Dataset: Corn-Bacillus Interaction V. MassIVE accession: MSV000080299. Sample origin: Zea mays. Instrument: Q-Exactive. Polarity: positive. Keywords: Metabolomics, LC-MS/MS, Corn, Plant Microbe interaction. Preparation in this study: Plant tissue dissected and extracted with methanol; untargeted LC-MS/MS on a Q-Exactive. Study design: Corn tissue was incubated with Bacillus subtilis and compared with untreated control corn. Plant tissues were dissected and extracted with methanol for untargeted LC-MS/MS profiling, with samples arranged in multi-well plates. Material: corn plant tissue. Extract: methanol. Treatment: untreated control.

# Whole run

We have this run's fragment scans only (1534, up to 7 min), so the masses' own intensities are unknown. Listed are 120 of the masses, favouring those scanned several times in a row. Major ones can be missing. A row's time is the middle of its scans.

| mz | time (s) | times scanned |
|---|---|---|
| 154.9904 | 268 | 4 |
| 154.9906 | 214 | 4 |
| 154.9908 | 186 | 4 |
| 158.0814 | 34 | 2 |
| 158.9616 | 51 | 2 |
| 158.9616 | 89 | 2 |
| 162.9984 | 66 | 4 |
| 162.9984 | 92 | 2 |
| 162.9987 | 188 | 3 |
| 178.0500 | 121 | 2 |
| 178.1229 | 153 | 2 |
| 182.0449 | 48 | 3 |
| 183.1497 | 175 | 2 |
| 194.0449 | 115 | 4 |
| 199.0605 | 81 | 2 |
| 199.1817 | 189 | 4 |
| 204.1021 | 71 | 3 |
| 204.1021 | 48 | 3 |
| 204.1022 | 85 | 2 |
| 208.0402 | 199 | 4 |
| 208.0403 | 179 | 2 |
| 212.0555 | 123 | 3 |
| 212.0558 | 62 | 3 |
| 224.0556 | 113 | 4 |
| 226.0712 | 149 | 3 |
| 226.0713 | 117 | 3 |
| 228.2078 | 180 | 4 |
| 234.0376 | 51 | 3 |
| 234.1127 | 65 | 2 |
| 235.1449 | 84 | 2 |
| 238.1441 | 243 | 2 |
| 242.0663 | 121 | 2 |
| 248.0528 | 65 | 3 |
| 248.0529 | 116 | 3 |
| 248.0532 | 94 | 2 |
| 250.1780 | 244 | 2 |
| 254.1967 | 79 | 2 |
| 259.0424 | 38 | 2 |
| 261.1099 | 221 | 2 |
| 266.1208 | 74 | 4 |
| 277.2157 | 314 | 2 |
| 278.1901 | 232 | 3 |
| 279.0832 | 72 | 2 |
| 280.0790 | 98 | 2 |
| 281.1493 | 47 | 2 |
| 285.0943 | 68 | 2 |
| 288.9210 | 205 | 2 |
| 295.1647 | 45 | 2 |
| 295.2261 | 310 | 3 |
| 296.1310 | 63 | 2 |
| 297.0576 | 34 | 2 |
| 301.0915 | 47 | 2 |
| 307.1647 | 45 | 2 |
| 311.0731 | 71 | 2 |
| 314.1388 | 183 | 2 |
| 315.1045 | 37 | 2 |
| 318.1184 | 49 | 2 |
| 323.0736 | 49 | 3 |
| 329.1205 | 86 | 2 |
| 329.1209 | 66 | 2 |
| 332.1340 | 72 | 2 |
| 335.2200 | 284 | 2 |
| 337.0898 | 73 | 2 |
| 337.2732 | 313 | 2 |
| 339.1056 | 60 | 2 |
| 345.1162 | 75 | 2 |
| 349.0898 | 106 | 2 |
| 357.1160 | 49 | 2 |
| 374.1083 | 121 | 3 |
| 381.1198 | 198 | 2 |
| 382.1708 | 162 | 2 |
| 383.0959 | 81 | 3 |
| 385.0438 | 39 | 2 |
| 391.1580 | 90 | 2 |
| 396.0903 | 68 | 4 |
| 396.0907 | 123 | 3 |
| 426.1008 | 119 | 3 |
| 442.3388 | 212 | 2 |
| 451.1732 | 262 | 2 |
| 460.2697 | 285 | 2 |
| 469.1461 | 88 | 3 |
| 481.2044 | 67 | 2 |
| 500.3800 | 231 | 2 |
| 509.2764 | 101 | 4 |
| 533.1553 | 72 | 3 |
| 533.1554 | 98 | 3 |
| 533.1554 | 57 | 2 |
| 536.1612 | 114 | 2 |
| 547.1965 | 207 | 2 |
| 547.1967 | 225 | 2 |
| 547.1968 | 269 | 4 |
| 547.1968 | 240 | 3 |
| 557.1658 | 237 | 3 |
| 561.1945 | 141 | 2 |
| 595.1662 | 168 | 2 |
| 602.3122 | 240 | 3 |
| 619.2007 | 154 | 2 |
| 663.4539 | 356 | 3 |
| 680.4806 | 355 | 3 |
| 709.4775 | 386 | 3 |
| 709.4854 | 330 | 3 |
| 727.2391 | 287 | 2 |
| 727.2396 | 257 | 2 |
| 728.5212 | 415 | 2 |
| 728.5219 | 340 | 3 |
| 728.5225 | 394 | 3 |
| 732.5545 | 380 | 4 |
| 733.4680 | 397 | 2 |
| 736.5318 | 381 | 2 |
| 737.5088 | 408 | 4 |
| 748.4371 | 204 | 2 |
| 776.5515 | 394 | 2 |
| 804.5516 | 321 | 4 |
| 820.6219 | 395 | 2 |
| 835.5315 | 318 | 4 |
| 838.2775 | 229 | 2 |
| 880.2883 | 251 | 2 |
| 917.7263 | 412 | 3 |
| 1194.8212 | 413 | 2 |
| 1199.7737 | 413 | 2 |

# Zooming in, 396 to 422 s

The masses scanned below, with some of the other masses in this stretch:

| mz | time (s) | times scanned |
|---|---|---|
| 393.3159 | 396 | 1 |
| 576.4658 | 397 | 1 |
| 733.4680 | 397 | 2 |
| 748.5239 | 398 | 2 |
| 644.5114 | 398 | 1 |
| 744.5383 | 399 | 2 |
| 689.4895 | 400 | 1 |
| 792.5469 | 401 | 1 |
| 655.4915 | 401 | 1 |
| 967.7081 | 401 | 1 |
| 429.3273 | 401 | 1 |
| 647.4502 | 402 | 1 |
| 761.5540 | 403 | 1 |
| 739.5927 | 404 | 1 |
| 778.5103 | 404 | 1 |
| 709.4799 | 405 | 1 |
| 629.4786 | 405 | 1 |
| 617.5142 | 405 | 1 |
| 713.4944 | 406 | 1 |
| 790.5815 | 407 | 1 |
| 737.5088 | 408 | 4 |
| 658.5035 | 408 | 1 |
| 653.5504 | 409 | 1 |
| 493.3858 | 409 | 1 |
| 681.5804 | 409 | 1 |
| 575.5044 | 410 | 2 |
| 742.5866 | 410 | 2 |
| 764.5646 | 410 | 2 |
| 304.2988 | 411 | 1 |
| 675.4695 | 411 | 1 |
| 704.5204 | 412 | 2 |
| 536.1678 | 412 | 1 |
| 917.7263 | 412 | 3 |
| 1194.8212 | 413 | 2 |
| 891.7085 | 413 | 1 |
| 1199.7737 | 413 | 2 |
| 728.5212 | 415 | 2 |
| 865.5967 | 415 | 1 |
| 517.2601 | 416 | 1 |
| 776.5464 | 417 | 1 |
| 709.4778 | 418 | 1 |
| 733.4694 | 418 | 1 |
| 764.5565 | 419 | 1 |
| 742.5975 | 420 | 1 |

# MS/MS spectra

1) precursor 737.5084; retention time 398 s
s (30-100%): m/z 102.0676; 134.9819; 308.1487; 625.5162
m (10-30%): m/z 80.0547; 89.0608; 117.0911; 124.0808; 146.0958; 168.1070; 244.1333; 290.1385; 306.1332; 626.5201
Ion formula probably C40H75NaO8P+. This scan alone may not settle the call.

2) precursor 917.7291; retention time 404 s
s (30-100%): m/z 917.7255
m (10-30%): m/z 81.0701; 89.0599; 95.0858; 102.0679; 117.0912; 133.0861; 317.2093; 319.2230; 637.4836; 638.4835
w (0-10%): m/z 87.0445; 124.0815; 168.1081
Low-mass fragments fit 133.0861 C6H13O3+, 117.0912 C6H13O2+, 95.0858 C7H11+, 89.0599 C4H9O2+, 87.0445 C4H7O2+, 81.0701 C6H9+. Possible markers: 133.0861 (polyethylene glycol unit), 89.0599 (polyethylene glycol unit).

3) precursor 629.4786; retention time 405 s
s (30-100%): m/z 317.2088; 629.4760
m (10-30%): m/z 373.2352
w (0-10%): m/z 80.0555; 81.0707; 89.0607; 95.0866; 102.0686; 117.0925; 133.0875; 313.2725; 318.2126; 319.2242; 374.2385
Ion formula probably C37H66NaO6+.
Annotated peaks:
  81.0707 C6H9+
  313.2725 C19H37O3+
  317.2088 C18H30NaO3+
  319.2242 C18H32NaO3+
  373.2352 C21H34NaO4+
  629.4760 C37H66NaO6+ (precursor)

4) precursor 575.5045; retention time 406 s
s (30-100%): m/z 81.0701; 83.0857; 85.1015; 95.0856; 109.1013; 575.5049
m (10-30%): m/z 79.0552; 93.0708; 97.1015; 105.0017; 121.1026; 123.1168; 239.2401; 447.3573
Candidate ion formulas, none certain: C37H67O4+ 0.71. If right, neutral C37H66O4, [M+H]+. If C37H67O4+: fragments: 123.1168 C9H15+, 109.1013 C8H13+, 97.1015 C7H13+, 95.0856 C7H11+, 93.0708 C7H9+, 85.1015 C6H13+, 83.0857 C6H11+, 81.0701 C6H9+, 79.0552 C6H7+.

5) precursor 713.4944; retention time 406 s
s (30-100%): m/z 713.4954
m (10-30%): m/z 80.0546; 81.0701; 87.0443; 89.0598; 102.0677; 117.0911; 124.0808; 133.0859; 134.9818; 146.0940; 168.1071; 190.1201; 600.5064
Low-mass fragments fit 117.0911 C6H13O2+, 89.0598 C4H9O2+, 87.0443 C4H7O2+, 81.0701 C6H9+. Possible markers: 89.0598 (polyethylene glycol unit).

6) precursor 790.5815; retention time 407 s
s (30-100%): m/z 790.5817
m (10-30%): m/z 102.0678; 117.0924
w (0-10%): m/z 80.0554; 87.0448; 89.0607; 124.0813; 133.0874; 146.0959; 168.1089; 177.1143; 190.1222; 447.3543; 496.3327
Low-mass fragments fit 146.0959 C10H12N+, 87.0448 C4H7O2+.

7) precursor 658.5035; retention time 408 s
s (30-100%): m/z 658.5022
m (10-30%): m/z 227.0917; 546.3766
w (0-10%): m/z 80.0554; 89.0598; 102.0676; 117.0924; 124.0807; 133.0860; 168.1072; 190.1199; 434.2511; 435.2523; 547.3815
Low-mass fragments fit 133.0860 C6H13O3+, 89.0598 C4H9O2+. Possible markers: 133.0860 (polyethylene glycol unit), 89.0598 (polyethylene glycol unit).

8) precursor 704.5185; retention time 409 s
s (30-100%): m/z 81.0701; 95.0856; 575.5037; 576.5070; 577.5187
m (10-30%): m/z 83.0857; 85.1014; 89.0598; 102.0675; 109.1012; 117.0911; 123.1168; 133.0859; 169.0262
Likely formula C38H71O8P ([M+NH4]+, ion C38H75NO8P+). Likely class: Glycerophospholipids.
Annotated peaks:
  81.0701 C6H9+
  83.0857 C6H11+
  85.1014 C6H13+
  95.0856 C7H11+
  109.1012 C8H13+
  117.0911 C6H13O2+
  123.1168 C9H15+
  169.0262 C4H10O5P+
  575.5037 C37H67O4+
  577.5187 C37H69O4+

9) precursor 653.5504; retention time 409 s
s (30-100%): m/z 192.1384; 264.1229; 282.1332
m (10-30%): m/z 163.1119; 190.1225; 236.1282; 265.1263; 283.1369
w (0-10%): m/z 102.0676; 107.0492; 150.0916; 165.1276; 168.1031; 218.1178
Low-mass fragments fit 165.1276 C11H17O+, 150.0916 C9H12NO+.

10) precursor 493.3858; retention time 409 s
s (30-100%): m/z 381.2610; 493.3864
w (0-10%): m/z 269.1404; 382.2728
Likely formula C28H54O5 ([M+Na]+, ion C28H54NaO5+).
Annotated peaks:
  381.2610 C20H38NaO5+
  493.3864 C28H54NaO5+ (precursor)
Candidates for C28H54O5 [M+Na]+, with the chance of each:
  2-ethylhexyl 6-[6-(2-ethylhexoxy)-6-oxohexoxy]hexanoate, CCCCC(CC)COC(=O)CCCCCOCCCCCC(=O)OCC(CC)CCCC, p=21%
  CCCCC(CC)COC(=O)CC(OCC(CC)CCCC)C(=O)OCC(CC)CCCC (in silico), p=3%
  not listed, p=76%

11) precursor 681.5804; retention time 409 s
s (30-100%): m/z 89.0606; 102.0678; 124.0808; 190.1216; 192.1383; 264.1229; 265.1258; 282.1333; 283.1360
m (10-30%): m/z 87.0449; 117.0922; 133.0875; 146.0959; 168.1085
Low-mass fragments fit 146.0959 C10H12N+, 89.0606 C4H9O2+, 87.0449 C4H7O2+. Possible markers: 89.0606 (polyethylene glycol unit).

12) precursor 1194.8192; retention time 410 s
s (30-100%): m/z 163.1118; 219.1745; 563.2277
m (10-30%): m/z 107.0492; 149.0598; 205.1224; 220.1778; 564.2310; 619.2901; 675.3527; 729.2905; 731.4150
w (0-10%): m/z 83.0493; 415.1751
Likely Antioxidant 1010, CC(C)(C)c1cc(CCC(=O)OCC(COC(=O)CCc2cc(C(C)(C)C)c(O)c(C(C)(C)C)c2)(COC(=O)CCc2cc(C(C)(C)C)c(O)c(C(C)(C)C)c2)COC(=O)CCc2cc(C(C)(C)C)c(O)c(C(C)(C)C)c2)cc(C(C)(C)C)c1O (C73H108O12, [M+NH4]+).
Annotated peaks:
  83.0493 C5H7O+
  107.0492 C7H7O+ hydroxybenzyl
  149.0598 C9H9O2+
  163.1118 C11H15O+
  205.1224 C13H17O2+
  219.1745 C15H23O+ (*Cc1cc(C(C)(C)C)c(O)c(C(C)(C)C)c1)
  415.1751 C23H27O7+
  675.3527 C40H51O9+
  729.2905 C41H45O12+
  731.4150 C44H59O9+
Candidates for C73H108O12 [M+NH4]+, with the chance of each:
  Antioxidant 1010, CC(C)(C)c1cc(CCC(=O)OCC(COC(=O)CCc2cc(C(C)(C)C)c(O)c(C(C)(C)C)c2)(COC(=O)CCc2cc(C(C)(C)C)c(O)c(C(C)(C)C)c2)COC(=O)CCc2cc(C(C)(C)C)c(O)c(C(C)(C)C)c2)cc(C(C)(C)C)c1O, p=84%
  not listed, p=16%

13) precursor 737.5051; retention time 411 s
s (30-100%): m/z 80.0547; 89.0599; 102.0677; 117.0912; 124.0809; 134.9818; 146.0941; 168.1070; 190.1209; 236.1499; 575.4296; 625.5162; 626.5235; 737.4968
Ion formula probably C40H75NaO8P+. This ion alone may not settle the call.
Annotated peaks:
  117.0912 C6H13O2+
  134.9818 CH5NaO4P+
  626.5235 C39H71NaO4+•

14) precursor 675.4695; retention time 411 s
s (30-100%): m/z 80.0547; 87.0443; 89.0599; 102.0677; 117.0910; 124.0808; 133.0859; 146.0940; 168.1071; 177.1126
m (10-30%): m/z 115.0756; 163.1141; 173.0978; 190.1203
Low-mass fragments fit 115.0756 C6H11O2+, 89.0599 C4H9O2+, 87.0443 C4H7O2+. Possible markers: 89.0599 (polyethylene glycol unit).

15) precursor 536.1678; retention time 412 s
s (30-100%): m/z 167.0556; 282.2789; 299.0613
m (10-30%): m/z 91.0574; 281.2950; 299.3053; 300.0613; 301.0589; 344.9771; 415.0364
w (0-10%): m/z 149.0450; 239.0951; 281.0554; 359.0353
Reads as siloxane background ion.

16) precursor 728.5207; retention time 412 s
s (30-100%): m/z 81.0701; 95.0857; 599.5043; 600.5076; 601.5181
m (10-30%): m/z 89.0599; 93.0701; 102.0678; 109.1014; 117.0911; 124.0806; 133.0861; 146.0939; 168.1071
Ion formula probably C40H75NO8P+.
Annotated peaks:
  81.0701 C6H9+
  93.0701 C7H9+
  95.0857 C7H11+
  109.1014 C8H13+
  117.0911 C6H13O2+
  599.5043 C39H67O4+
  601.5181 C39H69O4+

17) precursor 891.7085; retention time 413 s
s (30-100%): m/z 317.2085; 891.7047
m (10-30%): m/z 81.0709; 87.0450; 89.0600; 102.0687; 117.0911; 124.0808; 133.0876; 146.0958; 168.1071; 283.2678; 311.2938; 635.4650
Ion formula probably C57H95O7+. This ion alone may not settle the call.

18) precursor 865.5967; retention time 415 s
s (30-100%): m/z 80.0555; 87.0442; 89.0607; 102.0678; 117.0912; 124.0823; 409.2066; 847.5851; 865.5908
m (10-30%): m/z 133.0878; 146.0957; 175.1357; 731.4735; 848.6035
Precursor loses H2O to 847.5851. Low-mass fragments fit 146.0957 C10H12N+, 117.0912 C6H13O2+, 87.0442 C4H7O2+.

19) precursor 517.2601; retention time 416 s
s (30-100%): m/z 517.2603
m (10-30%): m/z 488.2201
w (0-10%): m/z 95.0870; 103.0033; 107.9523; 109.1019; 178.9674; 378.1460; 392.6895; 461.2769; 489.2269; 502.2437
Precursor loses C2H4 to 489.2269. Low-mass fragments fit 109.1019 C8H13+, 103.0033 C3H3O4+.

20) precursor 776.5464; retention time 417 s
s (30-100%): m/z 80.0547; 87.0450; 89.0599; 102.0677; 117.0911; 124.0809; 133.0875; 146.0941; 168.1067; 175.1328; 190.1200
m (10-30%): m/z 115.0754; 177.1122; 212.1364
Low-mass fragments fit 117.0911 C6H13O2+, 89.0599 C4H9O2+, 87.0450 C4H7O2+. Possible markers: 89.0599 (polyethylene glycol unit).

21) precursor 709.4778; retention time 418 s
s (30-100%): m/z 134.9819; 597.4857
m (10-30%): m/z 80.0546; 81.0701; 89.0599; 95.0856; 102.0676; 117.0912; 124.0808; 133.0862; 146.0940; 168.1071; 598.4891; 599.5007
Likely formula C38H71O8P ([M+Na]+, ion C38H71NaO8P+).
Annotated peaks:
  81.0701 C6H9+
  95.0856 C7H11+
  117.0912 C6H13O2+
  134.9819 CH5NaO4P+
  599.5007 C37H68NaO4+
Candidates for C38H71O8P [M+Na]+, with the chance of each:
  CCCCCC=CCC=CCCCCCCCC(=O)OC(COC(=O)CCCCCCCCCCCCCCC)COP(=O)(O)OC, p=21%
  CCCC=CCC=CCCCCCCCC(=O)OC(COC(=O)CCCCCCCCCCCCCCCCC)COP(=O)(O)OC, p=4%
  CCCCCC=CCC=CCCCCCCCCCC(=O)OC(COC(=O)CCCCCCCCCCCCC)COP(=O)(O)OC, p=3%
  CCCCCCC=CCC=CCCCCCCCC(=O)OC(COC(=O)CCCCCCCCCCCCCC)COP(=O)(O)OC, p=3%
  not listed, p=69%

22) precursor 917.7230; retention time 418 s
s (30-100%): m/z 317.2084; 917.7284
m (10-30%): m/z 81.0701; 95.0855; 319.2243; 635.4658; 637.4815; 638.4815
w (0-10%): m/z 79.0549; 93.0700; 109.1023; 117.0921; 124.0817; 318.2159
Low-mass fragments fit 95.0855 C7H11+, 93.0700 C7H9+, 81.0701 C6H9+, 79.0549 C6H7+.

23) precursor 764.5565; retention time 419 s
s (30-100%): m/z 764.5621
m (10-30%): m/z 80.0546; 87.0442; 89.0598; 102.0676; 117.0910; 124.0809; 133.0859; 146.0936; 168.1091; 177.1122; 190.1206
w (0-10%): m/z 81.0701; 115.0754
Low-mass fragments fit 89.0598 C4H9O2+, 87.0442 C4H7O2+, 81.0701 C6H9+. Possible markers: 89.0598 (polyethylene glycol unit).

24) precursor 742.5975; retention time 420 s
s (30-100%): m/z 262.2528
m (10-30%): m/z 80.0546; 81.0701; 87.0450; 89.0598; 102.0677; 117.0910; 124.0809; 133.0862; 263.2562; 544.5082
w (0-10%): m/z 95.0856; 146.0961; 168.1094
Low-mass fragments fit 146.0961 C10H12N+, 133.0862 C6H13O3+, 95.0856 C7H11+, 89.0598 C4H9O2+, 81.0701 C6H9+.

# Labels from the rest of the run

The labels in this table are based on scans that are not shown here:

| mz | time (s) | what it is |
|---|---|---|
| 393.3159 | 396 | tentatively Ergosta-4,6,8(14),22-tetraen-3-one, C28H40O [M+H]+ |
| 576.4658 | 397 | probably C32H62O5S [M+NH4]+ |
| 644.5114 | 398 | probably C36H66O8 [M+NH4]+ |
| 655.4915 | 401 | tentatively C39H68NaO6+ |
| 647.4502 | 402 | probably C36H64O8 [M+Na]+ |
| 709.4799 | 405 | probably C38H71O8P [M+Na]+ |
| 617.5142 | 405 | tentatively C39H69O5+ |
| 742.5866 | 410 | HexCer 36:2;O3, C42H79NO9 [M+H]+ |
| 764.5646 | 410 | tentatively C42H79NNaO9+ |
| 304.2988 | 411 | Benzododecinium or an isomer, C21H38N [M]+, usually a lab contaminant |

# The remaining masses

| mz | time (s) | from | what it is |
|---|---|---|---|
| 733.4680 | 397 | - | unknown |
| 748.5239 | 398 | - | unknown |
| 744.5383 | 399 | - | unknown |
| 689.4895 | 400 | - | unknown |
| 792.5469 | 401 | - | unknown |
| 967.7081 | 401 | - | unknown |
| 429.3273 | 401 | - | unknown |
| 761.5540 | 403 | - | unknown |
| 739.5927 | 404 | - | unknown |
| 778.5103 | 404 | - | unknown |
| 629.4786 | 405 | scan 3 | tentatively C37H66NaO6+ |
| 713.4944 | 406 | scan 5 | unknown |
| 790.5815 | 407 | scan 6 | unknown |
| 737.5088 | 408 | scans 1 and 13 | tentatively C40H75NaO8P+ |
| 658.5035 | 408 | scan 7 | unknown |
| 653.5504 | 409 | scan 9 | unknown |
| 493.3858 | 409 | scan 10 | probably C28H54O5 [M+Na]+ |
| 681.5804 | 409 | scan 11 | unknown |
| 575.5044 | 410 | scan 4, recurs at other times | unknown (perhaps background, or a peak's tail) |
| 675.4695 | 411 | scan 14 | unknown |
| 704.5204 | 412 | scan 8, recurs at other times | probably C38H71O8P [M+NH4]+ (perhaps background, or a peak's tail) |
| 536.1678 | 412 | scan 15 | probably a siloxane background ion |
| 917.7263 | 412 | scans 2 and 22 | unknown |
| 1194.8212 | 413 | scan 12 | likely Antioxidant 1010, C73H108O12 [M+NH4]+, usually a lab contaminant |
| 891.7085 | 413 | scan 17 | tentatively C57H95O7+ |
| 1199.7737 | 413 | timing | probably [M+Na]+ of the molecule that gives 1194.8212 (likely Antioxidant 1010), usually a lab contaminant |
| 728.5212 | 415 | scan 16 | tentatively C40H75NO8P+ |
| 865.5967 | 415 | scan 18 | unknown |
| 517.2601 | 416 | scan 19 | unknown |
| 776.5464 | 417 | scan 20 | unknown |
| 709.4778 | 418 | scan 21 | probably C38H71O8P [M+Na]+ |
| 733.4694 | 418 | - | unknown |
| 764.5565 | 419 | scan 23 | unknown |
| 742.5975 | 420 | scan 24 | unknown |

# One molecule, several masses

- At 413 s, 2 masses probably come from one molecule, likely Antioxidant 1010 (C73H108O12), usually a lab contaminant: 1194.8212 [M+NH4]+ and 1199.7737 [M+Na]+.